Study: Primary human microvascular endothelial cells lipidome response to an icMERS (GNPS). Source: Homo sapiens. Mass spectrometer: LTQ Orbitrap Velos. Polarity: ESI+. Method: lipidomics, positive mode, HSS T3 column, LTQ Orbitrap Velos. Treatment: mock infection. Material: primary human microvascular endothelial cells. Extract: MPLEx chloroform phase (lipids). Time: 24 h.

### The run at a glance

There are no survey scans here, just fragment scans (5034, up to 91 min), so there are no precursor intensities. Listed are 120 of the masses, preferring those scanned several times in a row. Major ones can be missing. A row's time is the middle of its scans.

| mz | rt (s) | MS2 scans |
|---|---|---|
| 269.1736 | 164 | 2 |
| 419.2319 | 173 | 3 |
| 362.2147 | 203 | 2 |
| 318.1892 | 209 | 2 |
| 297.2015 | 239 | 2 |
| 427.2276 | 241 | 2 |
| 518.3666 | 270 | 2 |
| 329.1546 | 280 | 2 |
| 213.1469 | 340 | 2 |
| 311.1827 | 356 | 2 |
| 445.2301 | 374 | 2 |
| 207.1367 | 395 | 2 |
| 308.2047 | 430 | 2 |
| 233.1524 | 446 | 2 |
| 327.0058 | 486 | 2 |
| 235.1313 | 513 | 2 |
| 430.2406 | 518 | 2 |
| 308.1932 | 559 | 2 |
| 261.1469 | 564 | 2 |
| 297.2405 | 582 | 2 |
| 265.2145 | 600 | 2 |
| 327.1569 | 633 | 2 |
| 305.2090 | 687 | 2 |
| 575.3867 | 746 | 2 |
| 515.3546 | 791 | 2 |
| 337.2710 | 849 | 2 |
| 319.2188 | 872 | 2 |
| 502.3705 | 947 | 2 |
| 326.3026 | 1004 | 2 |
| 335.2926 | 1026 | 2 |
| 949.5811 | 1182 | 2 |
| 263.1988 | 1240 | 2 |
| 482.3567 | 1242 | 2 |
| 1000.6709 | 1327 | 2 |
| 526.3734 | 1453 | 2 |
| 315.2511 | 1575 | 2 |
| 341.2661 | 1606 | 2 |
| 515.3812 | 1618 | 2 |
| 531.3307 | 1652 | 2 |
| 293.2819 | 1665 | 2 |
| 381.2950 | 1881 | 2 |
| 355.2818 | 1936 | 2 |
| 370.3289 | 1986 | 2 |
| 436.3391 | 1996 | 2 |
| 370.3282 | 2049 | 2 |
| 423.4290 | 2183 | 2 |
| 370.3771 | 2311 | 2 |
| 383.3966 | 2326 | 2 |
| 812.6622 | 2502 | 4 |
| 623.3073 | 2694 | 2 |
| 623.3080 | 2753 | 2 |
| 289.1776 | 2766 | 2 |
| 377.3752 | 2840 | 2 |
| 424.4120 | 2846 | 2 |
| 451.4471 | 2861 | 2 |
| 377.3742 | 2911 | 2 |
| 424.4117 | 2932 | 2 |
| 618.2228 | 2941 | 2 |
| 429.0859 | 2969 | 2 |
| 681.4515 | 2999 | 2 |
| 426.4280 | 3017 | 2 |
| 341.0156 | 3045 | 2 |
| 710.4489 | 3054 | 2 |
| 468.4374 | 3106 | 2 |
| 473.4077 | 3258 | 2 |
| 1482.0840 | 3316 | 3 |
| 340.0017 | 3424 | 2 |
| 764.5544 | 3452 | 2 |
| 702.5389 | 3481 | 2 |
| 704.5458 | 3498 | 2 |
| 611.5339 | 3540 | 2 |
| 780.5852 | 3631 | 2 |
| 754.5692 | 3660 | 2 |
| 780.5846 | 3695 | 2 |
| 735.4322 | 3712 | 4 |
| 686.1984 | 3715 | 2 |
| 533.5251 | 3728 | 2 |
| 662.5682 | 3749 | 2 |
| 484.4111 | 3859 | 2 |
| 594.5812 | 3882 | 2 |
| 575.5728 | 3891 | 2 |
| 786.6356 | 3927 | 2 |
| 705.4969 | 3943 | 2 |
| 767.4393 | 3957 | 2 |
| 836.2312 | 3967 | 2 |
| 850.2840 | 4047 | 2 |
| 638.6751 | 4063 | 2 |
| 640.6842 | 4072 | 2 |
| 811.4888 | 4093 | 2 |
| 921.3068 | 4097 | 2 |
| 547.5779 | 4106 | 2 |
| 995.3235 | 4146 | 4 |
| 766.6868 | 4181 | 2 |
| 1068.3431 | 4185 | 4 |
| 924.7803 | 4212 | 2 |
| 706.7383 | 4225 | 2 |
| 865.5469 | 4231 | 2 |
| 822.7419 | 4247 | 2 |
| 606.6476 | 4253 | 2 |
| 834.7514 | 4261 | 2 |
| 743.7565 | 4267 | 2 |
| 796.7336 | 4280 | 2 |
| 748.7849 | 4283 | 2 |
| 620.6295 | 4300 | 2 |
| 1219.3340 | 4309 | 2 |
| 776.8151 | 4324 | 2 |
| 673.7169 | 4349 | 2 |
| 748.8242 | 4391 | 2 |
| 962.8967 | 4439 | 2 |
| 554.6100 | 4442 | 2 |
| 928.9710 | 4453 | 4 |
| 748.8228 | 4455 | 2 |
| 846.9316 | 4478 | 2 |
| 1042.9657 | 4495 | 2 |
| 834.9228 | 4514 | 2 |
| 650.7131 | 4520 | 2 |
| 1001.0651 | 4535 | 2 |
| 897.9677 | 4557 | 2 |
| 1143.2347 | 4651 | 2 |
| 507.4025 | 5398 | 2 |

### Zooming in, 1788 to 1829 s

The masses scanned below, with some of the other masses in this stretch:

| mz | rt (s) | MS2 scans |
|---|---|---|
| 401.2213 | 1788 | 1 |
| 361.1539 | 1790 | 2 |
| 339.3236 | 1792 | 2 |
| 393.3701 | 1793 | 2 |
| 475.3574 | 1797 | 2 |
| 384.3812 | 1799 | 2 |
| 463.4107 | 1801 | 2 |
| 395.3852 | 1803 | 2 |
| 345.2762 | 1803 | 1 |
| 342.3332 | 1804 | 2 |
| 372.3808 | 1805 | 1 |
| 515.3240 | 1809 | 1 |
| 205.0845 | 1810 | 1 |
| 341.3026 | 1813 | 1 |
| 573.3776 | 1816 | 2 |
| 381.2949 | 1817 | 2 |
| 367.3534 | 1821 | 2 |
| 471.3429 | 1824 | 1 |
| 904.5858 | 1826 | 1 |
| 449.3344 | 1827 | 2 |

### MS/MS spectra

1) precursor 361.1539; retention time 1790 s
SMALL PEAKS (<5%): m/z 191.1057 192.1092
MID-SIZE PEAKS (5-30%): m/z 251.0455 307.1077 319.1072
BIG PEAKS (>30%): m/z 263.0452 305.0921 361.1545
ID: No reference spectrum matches. Tentative formulas, best first: C20H26O4P+, score 0.78; C21H26ClO3+, score 0.10. If right, neutral C20H25O4P, [M+H]+. Under C20H26O4P+: peaks explained: 319.1072 C17H20O4P+, 307.1077 C16H20O4P+, 305.0921 C16H18O4P+, 263.0452 C13H12O4P+, 251.0455 C12H12O4P+. Mass differences fit C4H8 to 305.0921.

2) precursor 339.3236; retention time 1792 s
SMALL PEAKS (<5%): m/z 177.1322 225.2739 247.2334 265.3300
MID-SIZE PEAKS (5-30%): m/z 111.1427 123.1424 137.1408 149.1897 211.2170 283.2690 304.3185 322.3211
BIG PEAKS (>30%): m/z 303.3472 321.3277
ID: Ion formula probably C22H43O2+. Much of the strong signal is not assigned to this ion.

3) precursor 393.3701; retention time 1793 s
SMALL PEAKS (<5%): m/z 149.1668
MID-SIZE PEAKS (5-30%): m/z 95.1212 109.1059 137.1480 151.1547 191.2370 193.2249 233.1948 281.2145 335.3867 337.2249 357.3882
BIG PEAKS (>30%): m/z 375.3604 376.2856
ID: Tentatively the lipid FA 26:2 (C26H48O2, [M+H]+).

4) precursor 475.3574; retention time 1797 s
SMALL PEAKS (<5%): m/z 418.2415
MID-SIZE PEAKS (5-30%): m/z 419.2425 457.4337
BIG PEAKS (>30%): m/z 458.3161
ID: Ion formula probably C29H48NO4+. The selected precursor is its M+1 isotope peak.

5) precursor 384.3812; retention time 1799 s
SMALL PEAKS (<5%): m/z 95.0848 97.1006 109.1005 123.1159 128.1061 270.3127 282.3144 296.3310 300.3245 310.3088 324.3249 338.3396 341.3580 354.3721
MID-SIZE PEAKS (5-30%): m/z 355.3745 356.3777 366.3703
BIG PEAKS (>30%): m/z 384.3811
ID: Ion formula probably C24H50NO2+. (p = 0.80).
Peak formulas, by exact mass: 95.0848 C7H11+ | 97.1006 C7H13+ | 109.1005 C8H13+ | 123.1159 C9H15+ | 128.1061 C7H14NO+ | 270.3127 C18H40N+ | 282.3144 C19H40N+ | 300.3245 C19H42NO+ (C5H8O lost) | 310.3088 C20H40NO+ (C4H10O lost) | 324.3249 C21H42NO+ (C3H8O lost) | 338.3396 C22H44NO+ (C2H6O lost) | 354.3721 C23H48NO+ (CH2O lost) | 366.3703 C24H48NO+ (H2O lost) | 384.3811 precursor
Structure candidates for C24H49NO2 [M+H]+, most likely first: CCCCCCCCCCCCCCCCCCNCCCCCC(=O)O (0.30) | 8-(hexadecylamino)octanoic acid, CCCCCCCCCCCCCCCCNCCCCCCCC(=O)O (0.10) | NAE 22:0, CCCCCCCCCCCCCCCCCCCCCC(=O)NCCO (0.07) | other (0.53)

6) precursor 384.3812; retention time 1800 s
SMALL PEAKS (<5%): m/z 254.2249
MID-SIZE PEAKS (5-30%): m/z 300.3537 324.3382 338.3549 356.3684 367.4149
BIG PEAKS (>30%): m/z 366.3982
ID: Ion formula probably C24H50NO2+.

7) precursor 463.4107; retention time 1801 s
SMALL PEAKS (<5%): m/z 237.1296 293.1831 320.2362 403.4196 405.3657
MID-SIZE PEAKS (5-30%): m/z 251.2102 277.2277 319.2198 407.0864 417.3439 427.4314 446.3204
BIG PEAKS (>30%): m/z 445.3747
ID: Composition C30H55O3+; not identified further. This scan alone may not settle the call. Much of the strong signal is not assigned to this ion.

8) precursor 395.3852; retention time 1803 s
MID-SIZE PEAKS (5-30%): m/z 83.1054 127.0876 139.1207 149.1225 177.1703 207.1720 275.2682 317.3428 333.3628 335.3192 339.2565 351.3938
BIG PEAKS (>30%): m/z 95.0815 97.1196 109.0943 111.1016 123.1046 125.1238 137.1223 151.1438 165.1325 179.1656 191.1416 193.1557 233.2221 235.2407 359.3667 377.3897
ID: Composition C26H51O2+; not identified further. This scan alone may not settle the call. Much of the strong signal is not assigned to this ion.

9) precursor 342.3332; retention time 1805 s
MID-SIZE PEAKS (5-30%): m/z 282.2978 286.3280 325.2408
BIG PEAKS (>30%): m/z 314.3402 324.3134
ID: Ion formula probably C21H44NO2+. This scan alone may not settle the call.

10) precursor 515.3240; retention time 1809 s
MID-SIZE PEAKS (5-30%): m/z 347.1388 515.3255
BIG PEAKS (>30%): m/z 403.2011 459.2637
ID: C31H48O4P+; most likely C31H47O4P as [M+H]+. No structure assigned. (p = 0.85).
Peak formulas, by exact mass: 347.1388 C19H24O4P+ | 403.2011 C23H32O4P+ | 459.2637 C27H40O4P+ (C4H8 lost) | 515.3255 precursor

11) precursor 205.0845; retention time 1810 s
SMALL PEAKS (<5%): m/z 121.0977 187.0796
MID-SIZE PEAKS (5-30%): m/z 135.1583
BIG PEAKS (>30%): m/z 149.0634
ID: Ion formula probably C12H13O3+. Much of the strong signal is not assigned to this ion.

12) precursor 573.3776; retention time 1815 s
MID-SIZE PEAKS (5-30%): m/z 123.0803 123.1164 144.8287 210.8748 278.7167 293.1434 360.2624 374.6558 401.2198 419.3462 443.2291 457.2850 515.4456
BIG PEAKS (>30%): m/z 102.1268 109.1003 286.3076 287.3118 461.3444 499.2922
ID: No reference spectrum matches. No formula scored well. Low-mass fragments fit 123.1164 C9H15+, 123.0803 C8H11O+, 109.1003 C8H13+, 102.1268 C6H16N+.

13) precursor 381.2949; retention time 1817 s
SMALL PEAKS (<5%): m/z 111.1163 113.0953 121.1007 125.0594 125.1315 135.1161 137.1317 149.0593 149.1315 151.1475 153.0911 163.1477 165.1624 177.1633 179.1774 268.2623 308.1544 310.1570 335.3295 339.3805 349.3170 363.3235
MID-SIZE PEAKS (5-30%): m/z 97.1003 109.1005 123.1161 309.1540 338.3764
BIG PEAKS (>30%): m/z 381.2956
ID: Ion formula probably C21H42NaO4+. (p = 0.78).
Peak formulas, by exact mass: 97.1003 C7H13+ | 109.1005 C8H13+ | 111.1163 C8H15+ | 113.0953 C7H13O+ | 121.1007 C9H13+ | 123.1161 C9H15+ | 125.0594 C7H9O2+ | 125.1315 C9H17+ | 135.1161 C10H15+ | 137.1317 C10H17+ | 149.1315 C11H17+ | 151.1475 C11H19+ | 153.0911 C9H13O2+ | 163.1477 C12H19+ | 165.1624 C12H21+ | 177.1633 C13H21+ | 179.1774 C13H23+ | 381.2956 precursor

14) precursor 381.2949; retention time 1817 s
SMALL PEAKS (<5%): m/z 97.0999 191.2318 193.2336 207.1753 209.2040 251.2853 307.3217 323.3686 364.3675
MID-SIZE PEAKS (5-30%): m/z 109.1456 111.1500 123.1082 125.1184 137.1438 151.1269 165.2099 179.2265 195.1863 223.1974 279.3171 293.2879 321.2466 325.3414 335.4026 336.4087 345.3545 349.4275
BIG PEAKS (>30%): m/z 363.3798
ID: Ion formula probably C21H42NaO4+. This scan alone may not settle the call.

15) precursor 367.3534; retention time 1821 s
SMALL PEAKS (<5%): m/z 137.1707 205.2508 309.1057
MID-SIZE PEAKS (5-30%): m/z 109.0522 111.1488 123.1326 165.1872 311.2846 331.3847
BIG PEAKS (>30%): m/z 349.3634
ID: Composition C24H47O2+; not identified further. This scan alone may not settle the call. Much of the strong signal is not assigned to this ion.

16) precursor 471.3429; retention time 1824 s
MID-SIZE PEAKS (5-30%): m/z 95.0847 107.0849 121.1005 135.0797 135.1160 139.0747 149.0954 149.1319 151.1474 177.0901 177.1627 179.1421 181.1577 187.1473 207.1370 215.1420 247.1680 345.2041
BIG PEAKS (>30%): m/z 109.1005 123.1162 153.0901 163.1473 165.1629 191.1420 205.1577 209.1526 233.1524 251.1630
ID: C30H47O4+; most likely C30H46O4 as [M+H]+. No structure assigned. (p = 0.81).
Peak formulas, by exact mass: 95.0847 C7H11+ | 107.0849 C8H11+ | 109.1005 C8H13+ | 121.1005 C9H13+ | 123.1162 C9H15+ | 135.0797 C9H11O+ | 135.1160 C10H15+ | 139.0747 C8H11O2+ | 149.0954 C10H13O+ | 149.1319 C11H17+ | 151.1474 C11H19+ | 153.0901 C9H13O2+ | 163.1473 C12H19+ | 165.1629 C12H21+ | 177.0901 C11H13O2+ | 177.1627 C13H21+ | 179.1421 C12H19O+ | 181.1577 C12H21O+ | 187.1473 C14H19+ | 191.1420 C13H19O+ | 205.1577 C14H21O+ | 207.1370 C13H19O2+ | 209.1526 C13H21O2+ | 215.1420 C15H19O+ | 233.1524 C15H21O2+ | 247.1680 C16H23O2+ | 251.1630 C15H23O3+ | 345.2041 C21H29O4+

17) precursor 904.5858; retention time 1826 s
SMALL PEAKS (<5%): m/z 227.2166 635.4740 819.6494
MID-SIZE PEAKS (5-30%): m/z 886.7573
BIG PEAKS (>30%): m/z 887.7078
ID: Ion formula probably C47H87NO13P+. Much of the strong signal is not assigned to this ion.

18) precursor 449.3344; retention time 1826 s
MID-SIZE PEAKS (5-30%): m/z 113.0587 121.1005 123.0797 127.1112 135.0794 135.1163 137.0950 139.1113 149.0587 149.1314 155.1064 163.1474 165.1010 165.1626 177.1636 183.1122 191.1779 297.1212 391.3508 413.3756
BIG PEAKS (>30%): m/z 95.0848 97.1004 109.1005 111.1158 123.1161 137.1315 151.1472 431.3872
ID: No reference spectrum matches. No formula scored well. Low-mass fragments fit 165.1626 C12H21+, 163.1474 C12H19+, 155.1064 C9H15O2+, 151.1472 C11H19+, 149.1314 C11H17+, 139.1113 C9H15O+, 137.1315 C10H17+, 135.1163 C10H15+, 135.0794 C9H11O+, 127.1112 C8H15O+, 123.1161 C9H15+, 123.0797 C8H11O+, 121.1005 C9H13+, 111.1158 C8H15+, 109.1005 C8H13+, 97.1004 C7H13+, 95.0848 C7H11+.

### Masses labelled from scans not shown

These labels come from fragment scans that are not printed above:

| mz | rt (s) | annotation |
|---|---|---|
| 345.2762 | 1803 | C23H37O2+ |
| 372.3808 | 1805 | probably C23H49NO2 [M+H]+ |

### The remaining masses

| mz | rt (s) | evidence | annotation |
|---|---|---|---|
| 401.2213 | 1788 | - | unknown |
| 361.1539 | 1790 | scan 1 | unknown |
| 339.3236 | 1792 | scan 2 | tentatively C22H43O2+ (the spectrum may be mixed) |
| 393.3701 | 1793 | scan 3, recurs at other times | tentatively FA 26:2, C26H48O2 [M+H]+ (perhaps background, or a peak's tail) |
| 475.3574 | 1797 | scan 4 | perhaps an isotope peak of C29H48NO4+ |
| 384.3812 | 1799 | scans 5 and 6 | tentatively C24H50NO2+ |
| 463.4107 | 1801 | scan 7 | probably C30H55O3+ (the spectrum may be mixed) |
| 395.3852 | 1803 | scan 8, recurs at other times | probably C26H51O2+ (the spectrum may be mixed) (perhaps background, or a peak's tail) |
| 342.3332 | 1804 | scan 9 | tentatively C21H44NO2+ |
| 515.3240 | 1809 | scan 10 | probably C31H47O4P [M+H]+ |
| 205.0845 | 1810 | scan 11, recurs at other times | tentatively C12H13O3+ (the spectrum may be mixed) (perhaps background, or a peak's tail) |
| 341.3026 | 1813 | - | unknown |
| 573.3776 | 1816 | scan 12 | unknown |
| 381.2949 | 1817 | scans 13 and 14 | tentatively C21H42NaO4+ |
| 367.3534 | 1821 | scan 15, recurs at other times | probably C24H47O2+ (the spectrum may be mixed) (perhaps background, or a peak's tail) |
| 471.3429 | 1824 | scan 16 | probably C30H46O4 [M+H]+ |
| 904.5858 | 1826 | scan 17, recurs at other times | tentatively C47H87NO13P+ (the spectrum may be mixed) (perhaps background, or a peak's tail) |
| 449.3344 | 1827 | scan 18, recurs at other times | unknown (perhaps background, or a peak's tail) |